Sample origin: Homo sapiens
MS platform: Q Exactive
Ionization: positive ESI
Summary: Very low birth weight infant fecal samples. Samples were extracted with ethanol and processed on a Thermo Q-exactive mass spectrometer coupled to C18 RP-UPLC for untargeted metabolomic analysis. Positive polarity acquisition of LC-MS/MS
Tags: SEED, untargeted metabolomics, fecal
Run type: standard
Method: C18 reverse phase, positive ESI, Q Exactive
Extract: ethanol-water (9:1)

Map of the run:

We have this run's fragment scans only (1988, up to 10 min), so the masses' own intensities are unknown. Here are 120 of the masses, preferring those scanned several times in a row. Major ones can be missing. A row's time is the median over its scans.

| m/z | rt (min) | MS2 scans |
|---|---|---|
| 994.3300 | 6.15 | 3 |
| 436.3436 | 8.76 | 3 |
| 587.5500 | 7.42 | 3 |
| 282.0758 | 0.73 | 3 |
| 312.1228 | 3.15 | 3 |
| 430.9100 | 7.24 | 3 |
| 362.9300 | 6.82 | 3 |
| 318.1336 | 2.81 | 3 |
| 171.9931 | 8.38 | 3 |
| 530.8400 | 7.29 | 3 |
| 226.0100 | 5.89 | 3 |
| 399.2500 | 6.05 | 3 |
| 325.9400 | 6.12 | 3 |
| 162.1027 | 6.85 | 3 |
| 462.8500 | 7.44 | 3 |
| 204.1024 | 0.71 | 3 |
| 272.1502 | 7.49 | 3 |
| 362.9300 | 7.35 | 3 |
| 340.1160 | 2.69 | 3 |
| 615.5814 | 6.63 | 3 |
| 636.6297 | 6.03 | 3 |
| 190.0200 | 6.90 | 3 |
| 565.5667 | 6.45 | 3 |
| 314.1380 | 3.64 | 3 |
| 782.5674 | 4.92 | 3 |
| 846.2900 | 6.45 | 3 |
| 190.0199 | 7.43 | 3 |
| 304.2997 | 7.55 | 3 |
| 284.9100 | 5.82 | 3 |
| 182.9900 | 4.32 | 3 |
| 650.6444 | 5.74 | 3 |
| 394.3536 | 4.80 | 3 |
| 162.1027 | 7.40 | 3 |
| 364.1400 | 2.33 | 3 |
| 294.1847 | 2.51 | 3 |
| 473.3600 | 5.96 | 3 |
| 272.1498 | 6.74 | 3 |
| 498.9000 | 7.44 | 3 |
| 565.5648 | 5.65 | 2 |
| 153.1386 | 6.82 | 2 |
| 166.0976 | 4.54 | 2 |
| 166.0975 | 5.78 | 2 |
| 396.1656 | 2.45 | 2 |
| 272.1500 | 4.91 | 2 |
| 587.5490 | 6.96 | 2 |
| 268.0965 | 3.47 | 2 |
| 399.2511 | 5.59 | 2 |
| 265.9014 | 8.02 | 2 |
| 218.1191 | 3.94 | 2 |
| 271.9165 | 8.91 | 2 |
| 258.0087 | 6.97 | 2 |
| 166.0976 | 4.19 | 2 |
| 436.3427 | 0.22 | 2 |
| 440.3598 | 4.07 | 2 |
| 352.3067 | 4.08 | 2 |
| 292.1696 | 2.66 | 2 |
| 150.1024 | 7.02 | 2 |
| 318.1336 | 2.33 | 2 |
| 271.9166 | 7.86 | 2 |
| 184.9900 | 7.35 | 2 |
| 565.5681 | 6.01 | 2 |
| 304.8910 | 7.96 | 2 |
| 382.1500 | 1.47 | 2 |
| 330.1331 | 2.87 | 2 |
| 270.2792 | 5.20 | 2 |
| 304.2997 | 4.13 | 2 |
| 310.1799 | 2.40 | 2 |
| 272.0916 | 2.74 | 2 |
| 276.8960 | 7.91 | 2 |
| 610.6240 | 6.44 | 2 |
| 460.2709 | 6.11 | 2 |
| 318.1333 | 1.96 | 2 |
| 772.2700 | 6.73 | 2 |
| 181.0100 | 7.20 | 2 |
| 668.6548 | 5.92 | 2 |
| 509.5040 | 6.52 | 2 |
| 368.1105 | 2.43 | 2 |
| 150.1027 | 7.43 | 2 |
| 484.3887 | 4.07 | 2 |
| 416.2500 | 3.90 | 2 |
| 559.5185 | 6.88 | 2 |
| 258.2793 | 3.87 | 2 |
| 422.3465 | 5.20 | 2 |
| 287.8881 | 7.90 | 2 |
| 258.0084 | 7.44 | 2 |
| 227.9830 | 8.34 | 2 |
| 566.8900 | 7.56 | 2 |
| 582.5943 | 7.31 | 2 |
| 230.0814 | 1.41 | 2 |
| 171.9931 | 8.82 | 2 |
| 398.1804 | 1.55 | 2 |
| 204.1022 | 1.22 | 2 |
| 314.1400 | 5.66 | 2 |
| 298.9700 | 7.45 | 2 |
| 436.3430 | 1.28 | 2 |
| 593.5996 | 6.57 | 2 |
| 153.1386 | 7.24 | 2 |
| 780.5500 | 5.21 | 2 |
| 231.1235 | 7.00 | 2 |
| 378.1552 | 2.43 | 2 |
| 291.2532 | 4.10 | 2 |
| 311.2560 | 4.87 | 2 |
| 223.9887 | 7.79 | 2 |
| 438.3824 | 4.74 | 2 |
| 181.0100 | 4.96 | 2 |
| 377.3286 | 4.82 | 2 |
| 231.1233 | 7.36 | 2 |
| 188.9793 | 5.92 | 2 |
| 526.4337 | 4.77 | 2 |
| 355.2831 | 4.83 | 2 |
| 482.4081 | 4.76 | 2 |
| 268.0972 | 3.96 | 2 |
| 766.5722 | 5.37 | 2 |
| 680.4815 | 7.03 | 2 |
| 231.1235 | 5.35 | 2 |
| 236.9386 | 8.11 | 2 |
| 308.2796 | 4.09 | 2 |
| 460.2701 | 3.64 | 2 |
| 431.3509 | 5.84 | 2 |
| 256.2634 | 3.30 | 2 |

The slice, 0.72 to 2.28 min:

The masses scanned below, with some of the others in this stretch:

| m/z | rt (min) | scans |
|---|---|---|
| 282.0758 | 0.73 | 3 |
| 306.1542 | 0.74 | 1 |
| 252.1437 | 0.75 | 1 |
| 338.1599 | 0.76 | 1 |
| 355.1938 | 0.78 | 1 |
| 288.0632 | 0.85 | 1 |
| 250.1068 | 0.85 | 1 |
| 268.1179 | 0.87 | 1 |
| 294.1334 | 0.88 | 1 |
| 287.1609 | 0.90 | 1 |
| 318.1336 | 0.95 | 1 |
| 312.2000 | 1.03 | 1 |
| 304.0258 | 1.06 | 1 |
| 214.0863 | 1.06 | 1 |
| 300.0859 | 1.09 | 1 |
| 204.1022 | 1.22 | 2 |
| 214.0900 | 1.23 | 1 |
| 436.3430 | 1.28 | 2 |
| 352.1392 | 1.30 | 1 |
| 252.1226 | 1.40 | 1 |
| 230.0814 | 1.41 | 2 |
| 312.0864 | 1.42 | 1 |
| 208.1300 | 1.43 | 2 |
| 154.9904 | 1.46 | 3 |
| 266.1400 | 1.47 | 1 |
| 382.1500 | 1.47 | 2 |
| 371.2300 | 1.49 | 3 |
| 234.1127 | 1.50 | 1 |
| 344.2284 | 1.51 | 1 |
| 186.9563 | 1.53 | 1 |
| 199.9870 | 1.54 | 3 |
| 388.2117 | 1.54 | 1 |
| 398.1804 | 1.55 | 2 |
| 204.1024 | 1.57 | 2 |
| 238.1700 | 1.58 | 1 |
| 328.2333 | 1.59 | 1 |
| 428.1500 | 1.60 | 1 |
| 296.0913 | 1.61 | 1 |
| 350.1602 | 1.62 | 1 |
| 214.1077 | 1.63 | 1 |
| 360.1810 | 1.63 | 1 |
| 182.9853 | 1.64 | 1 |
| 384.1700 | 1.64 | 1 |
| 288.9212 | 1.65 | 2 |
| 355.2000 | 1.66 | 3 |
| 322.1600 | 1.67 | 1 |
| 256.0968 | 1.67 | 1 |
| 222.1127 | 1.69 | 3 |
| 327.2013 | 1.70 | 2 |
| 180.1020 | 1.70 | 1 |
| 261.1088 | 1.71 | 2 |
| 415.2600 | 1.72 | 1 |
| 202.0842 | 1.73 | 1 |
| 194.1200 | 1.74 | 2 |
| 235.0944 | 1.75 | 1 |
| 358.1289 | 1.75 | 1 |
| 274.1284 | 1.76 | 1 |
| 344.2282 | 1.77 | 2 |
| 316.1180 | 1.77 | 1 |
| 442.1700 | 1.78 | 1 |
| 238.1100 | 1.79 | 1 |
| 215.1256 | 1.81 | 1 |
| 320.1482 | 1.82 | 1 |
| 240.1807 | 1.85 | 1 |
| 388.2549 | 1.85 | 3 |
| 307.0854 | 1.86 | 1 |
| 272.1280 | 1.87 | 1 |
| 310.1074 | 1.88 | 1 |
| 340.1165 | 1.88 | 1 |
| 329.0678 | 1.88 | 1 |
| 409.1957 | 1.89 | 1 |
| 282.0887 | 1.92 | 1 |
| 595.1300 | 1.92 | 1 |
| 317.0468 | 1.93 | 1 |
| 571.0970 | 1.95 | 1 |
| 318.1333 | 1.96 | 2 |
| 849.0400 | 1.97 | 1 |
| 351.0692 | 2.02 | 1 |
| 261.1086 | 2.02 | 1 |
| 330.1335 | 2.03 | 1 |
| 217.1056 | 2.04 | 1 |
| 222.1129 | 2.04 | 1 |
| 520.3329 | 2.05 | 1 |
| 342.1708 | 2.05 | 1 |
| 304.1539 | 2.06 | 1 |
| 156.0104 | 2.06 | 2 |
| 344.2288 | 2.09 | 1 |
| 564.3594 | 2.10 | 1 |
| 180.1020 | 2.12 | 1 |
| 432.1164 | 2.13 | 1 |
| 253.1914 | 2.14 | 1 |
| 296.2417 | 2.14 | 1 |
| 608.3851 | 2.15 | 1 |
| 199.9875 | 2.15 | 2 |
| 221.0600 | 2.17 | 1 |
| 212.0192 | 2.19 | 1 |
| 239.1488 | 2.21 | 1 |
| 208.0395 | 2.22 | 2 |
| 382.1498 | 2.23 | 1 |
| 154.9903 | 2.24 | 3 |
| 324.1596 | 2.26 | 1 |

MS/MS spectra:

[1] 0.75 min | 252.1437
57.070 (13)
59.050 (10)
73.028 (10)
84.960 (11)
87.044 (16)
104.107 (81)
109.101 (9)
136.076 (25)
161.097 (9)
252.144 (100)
Tentative composition C10H22NO6+. Estimated probability 0.70.
Assigned peaks:
57.070: C4H9+
59.050: C3H7O+
73.028: C3H5O2+
87.044: C4H7O2+
109.101: C8H13+
252.144: C10H22NO6+ precursor

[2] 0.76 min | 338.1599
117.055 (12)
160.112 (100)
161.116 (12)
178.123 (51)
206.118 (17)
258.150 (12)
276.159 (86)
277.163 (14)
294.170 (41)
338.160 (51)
Ion C17H24NO6+, likely [M+H]+ of C17H23NO6; structure open. Estimated probability 0.73.
Assigned peaks:
117.055: C5H9O3+
160.112: C11H14N+
178.123: C11H16NO+
206.118: C12H16NO2+
258.150: C16H20NO2+ loss of CH4O4
276.159: C16H22NO3+ loss of CH2O3
294.170: C16H24NO4+ loss of CO2
338.160: C17H24NO6+ precursor

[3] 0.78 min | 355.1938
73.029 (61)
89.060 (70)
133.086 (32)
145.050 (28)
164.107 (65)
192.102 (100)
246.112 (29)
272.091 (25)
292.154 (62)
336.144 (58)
Tentative composition C15H31O9+. This scan alone may not settle the call. Some main peaks are unassigned, so the spectrum may be mixed.

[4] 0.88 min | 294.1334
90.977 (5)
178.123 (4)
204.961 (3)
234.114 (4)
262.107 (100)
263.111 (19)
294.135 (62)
Ion C15H20NO5+, likely [M+H]+ of C15H19NO5; structure open. Estimated probability 0.75.
Assigned peaks:
178.123: C11H16NO+
234.114: C13H16NO3+ loss of C2H4O2
262.107: C14H16NO4+ loss of CH4O
294.135: C15H20NO5+ precursor

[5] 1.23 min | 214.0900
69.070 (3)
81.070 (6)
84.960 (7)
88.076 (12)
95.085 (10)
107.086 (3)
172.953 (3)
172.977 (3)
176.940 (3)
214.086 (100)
By mass alone: 107.086 C8H11+, 95.085 C7H11+, 88.076 C4H10NO+, 81.070 C6H9+, 69.070 C5H9+. No formula scored well. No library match.

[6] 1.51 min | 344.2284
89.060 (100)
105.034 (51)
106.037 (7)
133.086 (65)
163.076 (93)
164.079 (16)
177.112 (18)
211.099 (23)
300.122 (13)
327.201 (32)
[M+NH4]+ of C14H30O8, probably heptaethylene glycol, OCCOCCOCCOCCOCCOCCOCCO. Estimated probability 0.88. Class: Organooxygen compounds.
Possible structures for C14H30O8 [M+NH4]+ (probability):
heptaethylene glycol, OCCOCCOCCOCCOCCOCCOCCO: 88%
not listed: 12%
Assigned peaks:
89.060: C4H9O2+ from *CCOCCO
105.034: C7H5O+
133.086: C6H13O3+ from *CCOCCOCCO
163.076: C10H11O2+
177.112: C8H17O4+ from *CCOCCOCCOCCO
327.201: C14H31O8+ loss of NH3

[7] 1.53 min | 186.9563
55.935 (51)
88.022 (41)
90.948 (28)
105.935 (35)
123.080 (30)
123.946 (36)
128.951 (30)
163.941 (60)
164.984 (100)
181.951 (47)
Likely inorganic or metal-containing ion. Estimated probability 0.80.

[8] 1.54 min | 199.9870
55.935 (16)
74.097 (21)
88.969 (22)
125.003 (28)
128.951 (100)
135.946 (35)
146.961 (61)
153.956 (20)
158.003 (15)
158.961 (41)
Likely inorganic or metal-containing ion. Estimated probability 0.80.

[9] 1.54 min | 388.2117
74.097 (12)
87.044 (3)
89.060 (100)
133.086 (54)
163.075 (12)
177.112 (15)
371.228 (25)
Tentative composition C22H30NO5+. Estimated probability 0.64.
Assigned peaks:
74.097: C4H12N+
163.075: C10H11O2+

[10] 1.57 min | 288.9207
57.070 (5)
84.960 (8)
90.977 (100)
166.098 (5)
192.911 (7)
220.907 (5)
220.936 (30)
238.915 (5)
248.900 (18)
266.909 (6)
Likely inorganic or metal-containing ion. Estimated probability 0.80.

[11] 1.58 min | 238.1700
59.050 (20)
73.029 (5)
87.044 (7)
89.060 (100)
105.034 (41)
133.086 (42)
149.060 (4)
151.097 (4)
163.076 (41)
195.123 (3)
By mass alone: 59.050 C3H7O+. No formula scored well. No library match.

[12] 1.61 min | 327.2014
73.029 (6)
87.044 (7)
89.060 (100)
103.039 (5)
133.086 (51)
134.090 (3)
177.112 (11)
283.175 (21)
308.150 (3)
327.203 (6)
[M+H]+ of C14H30O8; best candidate, uncertain: heptaethylene glycol, OCCOCCOCCOCCOCCOCCOCCO. Estimated probability 0.59.
Possible structures for C14H30O8 [M+H]+ (probability):
heptaethylene glycol, OCCOCCOCCOCCOCCOCCOCCO: 59%
not listed: 41%
Assigned peaks:
73.029: C3H5O2+
87.044: C4H7O2+
89.060: C4H9O2+
103.039: C4H7O3+
133.086: C6H13O3+
177.112: C8H17O4+
283.175: C12H27O7+ loss of C2H4O
327.203: C14H31O8+ precursor

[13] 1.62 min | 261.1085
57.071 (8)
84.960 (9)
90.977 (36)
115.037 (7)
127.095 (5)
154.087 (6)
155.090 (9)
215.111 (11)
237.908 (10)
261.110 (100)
Tentative composition C13H18NaO4+. Another ion of the same compound would help confirm this.

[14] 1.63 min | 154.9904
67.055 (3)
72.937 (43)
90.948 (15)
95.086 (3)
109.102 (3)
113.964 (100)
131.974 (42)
Likely inorganic or metal-containing ion. Estimated probability 0.80.

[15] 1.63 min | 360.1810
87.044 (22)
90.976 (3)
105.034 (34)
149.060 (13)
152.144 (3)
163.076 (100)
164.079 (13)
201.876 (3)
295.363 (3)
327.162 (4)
[M+NH4]+ of C20H22O5; best candidate, uncertain: Di(propylene glycol) dibenzoate, CC(COCC(C)OC(=O)c1ccccc1)OC(=O)c1ccccc1. Estimated probability 0.61. Class: Benzene and substituted derivatives.
Possible structures for C20H22O5 [M+NH4]+ (probability):
Di(propylene glycol) dibenzoate, CC(COCC(C)OC(=O)c1ccccc1)OC(=O)c1ccccc1: 61%
2-(2-benzoyloxypropoxy)propyl benzoate, CC(COC(=O)c1ccccc1)OCC(C)OC(=O)c1ccccc1: 14%
2-(1-benzoyloxypropan-2-yloxy)propyl benzoate, CC(COC(=O)c1ccccc1)OC(C)COC(=O)c1ccccc1: 6%
3-(3-benzoyloxypropoxy)propyl benzoate, O=C(OCCCOCCCOC(=O)c1ccccc1)c1ccccc1: 4%
not listed: 15%
Assigned peaks:
87.044: C4H7O2+
105.034: C7H5O+
149.060: C9H9O2+
163.076: C10H11O2+

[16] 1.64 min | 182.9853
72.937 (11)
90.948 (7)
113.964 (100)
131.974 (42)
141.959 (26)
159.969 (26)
Likely inorganic or metal-containing ion. Estimated probability 0.80.

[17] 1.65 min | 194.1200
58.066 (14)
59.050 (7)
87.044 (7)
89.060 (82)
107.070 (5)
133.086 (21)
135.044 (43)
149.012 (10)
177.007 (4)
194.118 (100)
Ion C11H16NO2+, likely [M+H]+ of C11H15NO2; structure open. Estimated probability 0.86.
Assigned peaks:
58.066: C3H8N+
59.050: C3H7O+
87.044: C4H7O2+
135.044: C8H7O2+ loss of C3H9N
194.118: C11H16NO2+ precursor

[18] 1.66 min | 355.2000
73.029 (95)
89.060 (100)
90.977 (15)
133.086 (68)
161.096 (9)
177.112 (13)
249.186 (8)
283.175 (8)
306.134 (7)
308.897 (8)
By mass alone: 89.060 C4H9O2+, 73.029 C3H5O2+. No formula scored well. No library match.

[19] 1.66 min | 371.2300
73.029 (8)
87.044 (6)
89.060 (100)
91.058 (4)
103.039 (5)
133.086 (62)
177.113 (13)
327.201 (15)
[M+H]+ of C16H34O9; best candidate, uncertain: Octaethylene glycol, OCCOCCOCCOCCOCCOCCOCCOCCO. Estimated probability 0.65.
Possible structures for C16H34O9 [M+H]+ (probability):
Octaethylene glycol, OCCOCCOCCOCCOCCOCCOCCOCCO: 65%
not listed: 35%
Assigned peaks:
73.029: C3H5O2+
87.044: C4H7O2+
89.060: C4H9O2+
103.039: C4H7O3+
133.086: C6H13O3+
177.113: C8H17O4+
327.201: C14H31O8+ loss of C2H4O

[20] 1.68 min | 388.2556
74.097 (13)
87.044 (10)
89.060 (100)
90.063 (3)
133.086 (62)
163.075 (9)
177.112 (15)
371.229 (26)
[M+NH4]+ of C16H34O9, probably Octaethylene glycol, OCCOCCOCCOCCOCCOCCOCCOCCO. Estimated probability 0.89. Class: Organooxygen compounds.
Possible structures for C16H34O9 [M+NH4]+ (probability):
Octaethylene glycol, OCCOCCOCCOCCOCCOCCOCCOCCO: 89%
not listed: 11%
Assigned peaks:
87.044: C4H7O2+
89.060: C4H9O2+ from *CCOCCO
133.086: C6H13O3+ from *CCOCCOCCO
163.075: C10H11O2+
177.112: C8H17O4+ from *CCOCCOCCOCCO
371.229: C16H35O9+ loss of NH3

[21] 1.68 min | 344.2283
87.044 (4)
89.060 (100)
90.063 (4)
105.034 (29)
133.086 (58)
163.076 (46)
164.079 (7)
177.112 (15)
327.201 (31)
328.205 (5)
[M+NH4]+ of C14H30O8, probably heptaethylene glycol, OCCOCCOCCOCCOCCOCCOCCO. Estimated probability 0.89.
Possible structures for C14H30O8 [M+NH4]+ (probability):
heptaethylene glycol, OCCOCCOCCOCCOCCOCCOCCO: 89%
not listed: 11%
Assigned peaks:
89.060: C4H9O2+ from *CCOCCO
105.034: C7H5O+
133.086: C6H13O3+ from *CCOCCOCCO
163.076: C10H11O2+
177.112: C8H17O4+ from *CCOCCOCCOCCO
327.201: C14H31O8+ loss of NH3

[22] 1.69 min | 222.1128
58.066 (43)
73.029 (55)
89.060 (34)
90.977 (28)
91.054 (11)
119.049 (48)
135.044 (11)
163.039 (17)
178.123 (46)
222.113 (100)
Tentative composition C12H16NO3+. Estimated probability 0.61.
Assigned peaks:
58.066: C3H8N+
73.029: C3H5O2+
91.054: C7H7+
119.049: C8H7O+
135.044: C8H7O2+ loss of C4H9NO
163.039: C9H7O3+ loss of C3H9N
178.123: C11H16NO+ loss of CO2
222.113: C12H16NO3+ precursor

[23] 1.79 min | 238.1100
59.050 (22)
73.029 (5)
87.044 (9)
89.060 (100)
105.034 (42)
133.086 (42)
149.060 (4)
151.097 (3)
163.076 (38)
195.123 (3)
Tentative formulas, best first: C9H20NO4S+, score 0.54. If C9H20NO4S+: peaks explained: 133.086 C6H13O3+, 105.034 C7H5O+, 89.060 C4H9O2+, 87.044 C4H7O2+, 73.029 C3H5O2+, 59.050 C3H7O+. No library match.

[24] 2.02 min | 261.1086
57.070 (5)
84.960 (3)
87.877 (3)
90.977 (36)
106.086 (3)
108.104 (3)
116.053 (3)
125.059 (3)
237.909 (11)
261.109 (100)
By mass alone: 106.086 C4H12NO2+, 57.070 C4H9+. No formula scored well. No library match.

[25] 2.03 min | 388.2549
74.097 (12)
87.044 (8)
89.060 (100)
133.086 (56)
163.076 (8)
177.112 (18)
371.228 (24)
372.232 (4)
[M+NH4]+ of C16H34O9, probably Octaethylene glycol, OCCOCCOCCOCCOCCOCCOCCOCCO. Estimated probability 0.89. Class: Organooxygen compounds.
Possible structures for C16H34O9 [M+NH4]+ (probability):
Octaethylene glycol, OCCOCCOCCOCCOCCOCCOCCOCCO: 89%
not listed: 11%
Assigned peaks:
87.044: C4H7O2+
89.060: C4H9O2+ from *CCOCCO
133.086: C6H13O3+ from *CCOCCOCCO
163.076: C10H11O2+
177.112: C8H17O4+ from *CCOCCOCCOCCO
371.228: C16H35O9+ loss of NH3

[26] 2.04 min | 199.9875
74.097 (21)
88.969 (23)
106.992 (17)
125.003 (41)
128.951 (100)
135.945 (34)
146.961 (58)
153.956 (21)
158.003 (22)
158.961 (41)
Likely iron adduct ion: FeC5H8N2O3+. Estimated probability 0.95.

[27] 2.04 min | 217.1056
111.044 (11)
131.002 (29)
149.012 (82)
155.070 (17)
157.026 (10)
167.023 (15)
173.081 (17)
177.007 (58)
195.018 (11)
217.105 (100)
Tentative composition C9H14N4NaO+. This scan alone may not settle the call. Some main peaks are unassigned, so the spectrum may be mixed.

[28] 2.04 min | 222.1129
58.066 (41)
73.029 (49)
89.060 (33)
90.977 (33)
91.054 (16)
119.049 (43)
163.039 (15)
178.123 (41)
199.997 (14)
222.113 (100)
Tentative composition C12H16NO3+. Estimated probability 0.61.
Assigned peaks:
58.066: C3H8N+
73.029: C3H5O2+
91.054: C7H7+
119.049: C8H7O+
163.039: C9H7O3+ loss of C3H9N
178.123: C11H16NO+ loss of CO2
222.113: C12H16NO3+ precursor

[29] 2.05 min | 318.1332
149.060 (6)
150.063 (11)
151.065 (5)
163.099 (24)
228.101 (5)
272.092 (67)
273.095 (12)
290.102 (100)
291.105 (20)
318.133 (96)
Ion C17H20NO5+, likely [M+H]+ of C17H19NO5; structure open. Estimated probability 0.87.
Assigned peaks:
149.060: C9H9O2+
163.099: C10H13NO+•
228.101: C14H14NO2+ loss of C3H6O3
272.092: C15H14NO4+ loss of C2H6O
290.102: C15H16NO5+ loss of C2H4
318.133: C17H20NO5+ precursor

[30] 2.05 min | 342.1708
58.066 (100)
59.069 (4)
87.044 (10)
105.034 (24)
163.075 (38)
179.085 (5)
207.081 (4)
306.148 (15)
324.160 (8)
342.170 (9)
The ion is C20H24NO4+. Estimated probability 1.00.
Assigned peaks:
58.066: C3H8N+
87.044: C4H7O2+
105.034: C7H5O+
163.075: C10H11O2+
179.085: C14H11+
207.081: C15H11O+
306.148: C20H20NO2+ loss of 2 H2O
324.160: C20H22NO3+ loss of H2O
342.170: C20H24NO4+ precursor

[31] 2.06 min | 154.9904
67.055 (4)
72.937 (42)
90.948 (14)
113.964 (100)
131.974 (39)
Likely inorganic or metal-containing ion. Estimated probability 0.80.

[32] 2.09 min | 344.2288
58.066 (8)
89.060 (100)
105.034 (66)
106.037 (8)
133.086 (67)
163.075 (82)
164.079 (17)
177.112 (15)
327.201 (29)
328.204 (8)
[M+NH4]+ of C14H30O8, probably heptaethylene glycol, OCCOCCOCCOCCOCCOCCOCCO. Estimated probability 0.89.
Possible structures for C14H30O8 [M+NH4]+ (probability):
heptaethylene glycol, OCCOCCOCCOCCOCCOCCOCCO: 89%
not listed: 11%
Assigned peaks:
89.060: C4H9O2+ from *CCOCCO
105.034: C7H5O+
133.086: C6H13O3+ from *CCOCCOCCO
163.075: C10H11O2+
177.112: C8H17O4+ from *CCOCCOCCOCCO
327.201: C14H31O8+ loss of NH3

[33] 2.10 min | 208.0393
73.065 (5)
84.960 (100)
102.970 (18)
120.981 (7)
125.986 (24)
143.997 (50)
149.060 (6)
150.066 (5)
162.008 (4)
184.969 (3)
Likely calcium adduct ion: CaC7H10N3O2+. Estimated probability 0.80.

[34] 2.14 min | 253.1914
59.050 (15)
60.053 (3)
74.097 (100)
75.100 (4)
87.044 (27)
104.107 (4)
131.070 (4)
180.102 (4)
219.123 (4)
Tentative formulas, best first: C14H25N2O2+, score 0.82. If C14H25N2O2+: assigned ions: 180.102 C10H14NO2+, 104.107 C5H14NO+, 87.044 C4H7O2+, 74.097 C4H12N+, 59.050 C3H7O+. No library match.

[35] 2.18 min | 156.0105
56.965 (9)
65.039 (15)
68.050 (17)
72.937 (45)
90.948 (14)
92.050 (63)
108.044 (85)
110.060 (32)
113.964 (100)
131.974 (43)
Ion C6H6NO2S+, likely [M+H]+ of C6H5NO2S; structure open. Estimated probability 0.85.
Assigned peaks:
65.039: C5H5+ loss of CHNO2S
68.050: C4H6N+ loss of C2O2S
92.050: C6H6N+ loss of O2S
108.044: C6H6NO+ loss of OS
113.964: C3NO2S+ loss of C3H6

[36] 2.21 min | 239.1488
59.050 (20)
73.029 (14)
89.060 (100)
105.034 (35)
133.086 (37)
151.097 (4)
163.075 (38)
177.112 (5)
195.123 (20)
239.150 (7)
Likely pentaethylene glycol, OCCOCCOCCOCCOCCO or a close isomer (C10H22O6, [M+H]+). Estimated probability 0.74. Class: Organooxygen compounds.
Possible structures for C10H22O6 [M+H]+ (probability):
pentaethylene glycol, OCCOCCOCCOCCOCCO: 46%
not listed: 54%
Assigned peaks:
59.050: C3H7O+
73.029: C3H5O2+
89.060: C4H9O2+
105.034: C7H5O+
133.086: C6H13O3+
151.097: C6H15O4+ loss of C4H8O2
177.112: C8H17O4+ loss of C2H6O2
195.123: C8H19O5+ loss of C2H4O
239.150: C10H23O6+ precursor

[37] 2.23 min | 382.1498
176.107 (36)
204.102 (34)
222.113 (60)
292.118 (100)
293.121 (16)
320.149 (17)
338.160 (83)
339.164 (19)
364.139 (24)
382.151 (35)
The ion is C18H24NO8+. Estimated probability 0.92.
Assigned peaks:
176.107: C11H14NO+
204.102: C12H14NO2+
222.113: C12H16NO3+
292.118: C15H18NO5+ loss of C3H6O3
320.149: C17H22NO5+ loss of CH2O3
338.160: C17H24NO6+ loss of CO2
364.139: C18H22NO7+ loss of H2O
382.151: C18H24NO8+ precursor

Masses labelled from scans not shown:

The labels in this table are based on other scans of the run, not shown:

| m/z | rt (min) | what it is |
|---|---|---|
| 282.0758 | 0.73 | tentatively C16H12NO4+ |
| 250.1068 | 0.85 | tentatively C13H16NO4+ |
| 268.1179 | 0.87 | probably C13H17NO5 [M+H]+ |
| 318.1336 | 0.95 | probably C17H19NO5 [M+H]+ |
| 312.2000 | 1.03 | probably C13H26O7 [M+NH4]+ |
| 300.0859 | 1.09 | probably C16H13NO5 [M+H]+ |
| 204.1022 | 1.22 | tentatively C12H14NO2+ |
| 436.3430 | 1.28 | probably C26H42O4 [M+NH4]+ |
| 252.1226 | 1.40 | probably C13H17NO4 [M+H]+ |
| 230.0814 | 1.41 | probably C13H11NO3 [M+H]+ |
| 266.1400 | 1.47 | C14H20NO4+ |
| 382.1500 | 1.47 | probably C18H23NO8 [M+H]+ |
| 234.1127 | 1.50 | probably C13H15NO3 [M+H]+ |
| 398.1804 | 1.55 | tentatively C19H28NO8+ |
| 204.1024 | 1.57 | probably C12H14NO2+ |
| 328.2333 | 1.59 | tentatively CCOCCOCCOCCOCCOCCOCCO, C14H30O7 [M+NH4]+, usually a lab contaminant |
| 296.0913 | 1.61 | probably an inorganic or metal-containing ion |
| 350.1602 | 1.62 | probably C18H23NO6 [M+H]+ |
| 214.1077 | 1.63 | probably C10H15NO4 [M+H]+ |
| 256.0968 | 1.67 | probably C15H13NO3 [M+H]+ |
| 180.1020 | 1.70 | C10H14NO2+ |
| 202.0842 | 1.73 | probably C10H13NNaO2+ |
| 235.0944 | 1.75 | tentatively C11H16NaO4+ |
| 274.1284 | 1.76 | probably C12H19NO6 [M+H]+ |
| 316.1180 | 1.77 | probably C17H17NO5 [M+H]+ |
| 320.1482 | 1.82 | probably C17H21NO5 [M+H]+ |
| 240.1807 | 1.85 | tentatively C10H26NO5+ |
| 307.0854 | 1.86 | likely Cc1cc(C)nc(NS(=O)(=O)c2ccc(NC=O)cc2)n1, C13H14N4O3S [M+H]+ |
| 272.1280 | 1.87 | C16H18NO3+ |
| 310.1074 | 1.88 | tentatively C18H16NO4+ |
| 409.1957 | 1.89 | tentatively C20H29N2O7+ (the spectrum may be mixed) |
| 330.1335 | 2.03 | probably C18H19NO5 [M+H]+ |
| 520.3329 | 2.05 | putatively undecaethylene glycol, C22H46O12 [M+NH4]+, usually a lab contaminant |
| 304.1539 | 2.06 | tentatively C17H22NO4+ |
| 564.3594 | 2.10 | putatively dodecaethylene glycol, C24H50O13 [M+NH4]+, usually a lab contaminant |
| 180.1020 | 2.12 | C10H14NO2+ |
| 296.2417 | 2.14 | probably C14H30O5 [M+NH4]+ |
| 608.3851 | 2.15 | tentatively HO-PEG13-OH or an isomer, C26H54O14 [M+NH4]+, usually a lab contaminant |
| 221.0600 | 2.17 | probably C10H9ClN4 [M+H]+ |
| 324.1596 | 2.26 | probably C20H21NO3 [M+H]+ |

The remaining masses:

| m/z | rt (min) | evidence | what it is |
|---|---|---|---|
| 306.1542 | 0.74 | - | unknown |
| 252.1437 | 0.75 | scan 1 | tentatively C10H22NO6+ |
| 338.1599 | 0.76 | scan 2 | probably C17H23NO6 [M+H]+ |
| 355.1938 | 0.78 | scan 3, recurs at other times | tentatively C15H31O9+ (the spectrum may be mixed) (perhaps background, or a peak's tail) |
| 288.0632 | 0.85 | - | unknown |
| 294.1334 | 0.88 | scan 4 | probably C15H19NO5 [M+H]+ |
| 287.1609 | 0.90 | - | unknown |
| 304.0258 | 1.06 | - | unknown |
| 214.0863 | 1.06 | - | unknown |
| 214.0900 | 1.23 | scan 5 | unknown |
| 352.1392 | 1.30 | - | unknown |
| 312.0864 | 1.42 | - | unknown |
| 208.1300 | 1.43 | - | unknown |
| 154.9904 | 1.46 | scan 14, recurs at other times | probably an inorganic or metal-containing ion (perhaps background, or a peak's tail) |
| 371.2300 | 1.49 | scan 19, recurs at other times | tentatively Octaethylene glycol, C16H34O9 [M+H]+, usually a lab contaminant (perhaps background, or a peak's tail) |
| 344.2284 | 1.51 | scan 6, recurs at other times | likely heptaethylene glycol, C14H30O8 [M+NH4]+, usually a lab contaminant (perhaps background, or a peak's tail) |
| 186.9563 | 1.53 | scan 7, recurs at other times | probably an inorganic or metal-containing ion (perhaps background, or a peak's tail) |
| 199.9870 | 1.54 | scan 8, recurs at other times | probably an inorganic or metal-containing ion (perhaps background, or a peak's tail) |
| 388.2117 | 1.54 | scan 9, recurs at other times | tentatively C22H30NO5+ (perhaps background, or a peak's tail) |
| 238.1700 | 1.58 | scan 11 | unknown |
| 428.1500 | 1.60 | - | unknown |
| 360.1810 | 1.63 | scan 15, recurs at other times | tentatively Di(propylene glycol) dibenzoate, C20H22O5 [M+NH4]+, usually a lab contaminant (perhaps background, or a peak's tail) |
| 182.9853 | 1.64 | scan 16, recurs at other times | probably an inorganic or metal-containing ion (perhaps background, or a peak's tail) |
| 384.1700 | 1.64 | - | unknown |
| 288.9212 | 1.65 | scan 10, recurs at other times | probably an inorganic or metal-containing ion (perhaps background, or a peak's tail) |
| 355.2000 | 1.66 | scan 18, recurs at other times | unknown (perhaps background, or a peak's tail) |
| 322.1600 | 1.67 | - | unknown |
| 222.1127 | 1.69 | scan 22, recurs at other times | tentatively C12H16NO3+ (perhaps background, or a peak's tail) |
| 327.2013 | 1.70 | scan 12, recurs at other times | tentatively heptaethylene glycol, C14H30O8 [M+H]+, usually a lab contaminant (perhaps background, or a peak's tail) |
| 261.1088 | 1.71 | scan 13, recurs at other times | tentatively C13H18NaO4+ (perhaps background, or a peak's tail) |
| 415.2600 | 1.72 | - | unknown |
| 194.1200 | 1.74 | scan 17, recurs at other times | probably C11H15NO2 [M+H]+ (perhaps background, or a peak's tail) |
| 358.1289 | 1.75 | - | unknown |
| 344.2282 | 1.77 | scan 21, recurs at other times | likely heptaethylene glycol, C14H30O8 [M+NH4]+, usually a lab contaminant (perhaps background, or a peak's tail) |
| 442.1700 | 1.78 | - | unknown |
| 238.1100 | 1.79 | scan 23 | unknown |
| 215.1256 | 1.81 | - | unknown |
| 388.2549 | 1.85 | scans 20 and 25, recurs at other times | likely Octaethylene glycol, C16H34O9 [M+NH4]+, usually a lab contaminant (perhaps background, or a peak's tail) |
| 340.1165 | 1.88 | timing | probably [M+Na]+ of the molecule that gives 318.1333 (C17H19NO5) |
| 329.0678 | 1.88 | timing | probably [M+Na]+ of the molecule that gives 307.0854 (likely Cc1cc(C)nc(NS(=O)(=O)c2ccc(NC=O)cc2)n1) |
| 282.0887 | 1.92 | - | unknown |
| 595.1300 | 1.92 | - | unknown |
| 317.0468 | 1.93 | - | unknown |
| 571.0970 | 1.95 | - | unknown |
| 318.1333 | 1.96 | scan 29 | probably C17H19NO5 [M+H]+ |
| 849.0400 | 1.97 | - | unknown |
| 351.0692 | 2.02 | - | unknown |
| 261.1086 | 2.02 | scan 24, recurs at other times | unknown (perhaps background, or a peak's tail) |
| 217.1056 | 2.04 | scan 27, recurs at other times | tentatively C9H14N4NaO+ (the spectrum may be mixed) (perhaps background, or a peak's tail) |
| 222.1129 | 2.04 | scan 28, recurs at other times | tentatively C12H16NO3+ (perhaps background, or a peak's tail) |
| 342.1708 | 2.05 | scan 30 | C20H24NO4+ |
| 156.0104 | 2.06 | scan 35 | probably C6H5NO2S [M+H]+ |
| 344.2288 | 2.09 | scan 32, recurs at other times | likely heptaethylene glycol, C14H30O8 [M+NH4]+, usually a lab contaminant (perhaps background, or a peak's tail) |
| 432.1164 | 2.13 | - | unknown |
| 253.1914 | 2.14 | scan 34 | unknown |
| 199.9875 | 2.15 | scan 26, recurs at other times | probably an iron adduct ion (perhaps background, or a peak's tail) |
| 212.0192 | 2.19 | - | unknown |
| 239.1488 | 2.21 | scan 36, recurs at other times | likely pentaethylene glycol or an isomer, C10H22O6 [M+H]+, usually a lab contaminant (perhaps background, or a peak's tail) |
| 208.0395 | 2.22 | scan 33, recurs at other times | probably a calcium adduct ion (perhaps background, or a peak's tail) |
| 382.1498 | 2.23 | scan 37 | C18H24NO8+ |
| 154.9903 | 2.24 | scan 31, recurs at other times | probably an inorganic or metal-containing ion (perhaps background, or a peak's tail) |

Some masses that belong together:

- At 1.86 min, 2 masses probably come from one molecule, likely Cc1cc(C)nc(NS(=O)(=O)c2ccc(NC=O)cc2)n1 (C13H14N4O3S): 307.0854 [M+H]+ and 329.0678 [M+Na]+.
- At 1.96 min, 2 masses probably come from one molecule, C17H19NO5: 318.1333 [M+H]+ and 340.1165 [M+Na]+.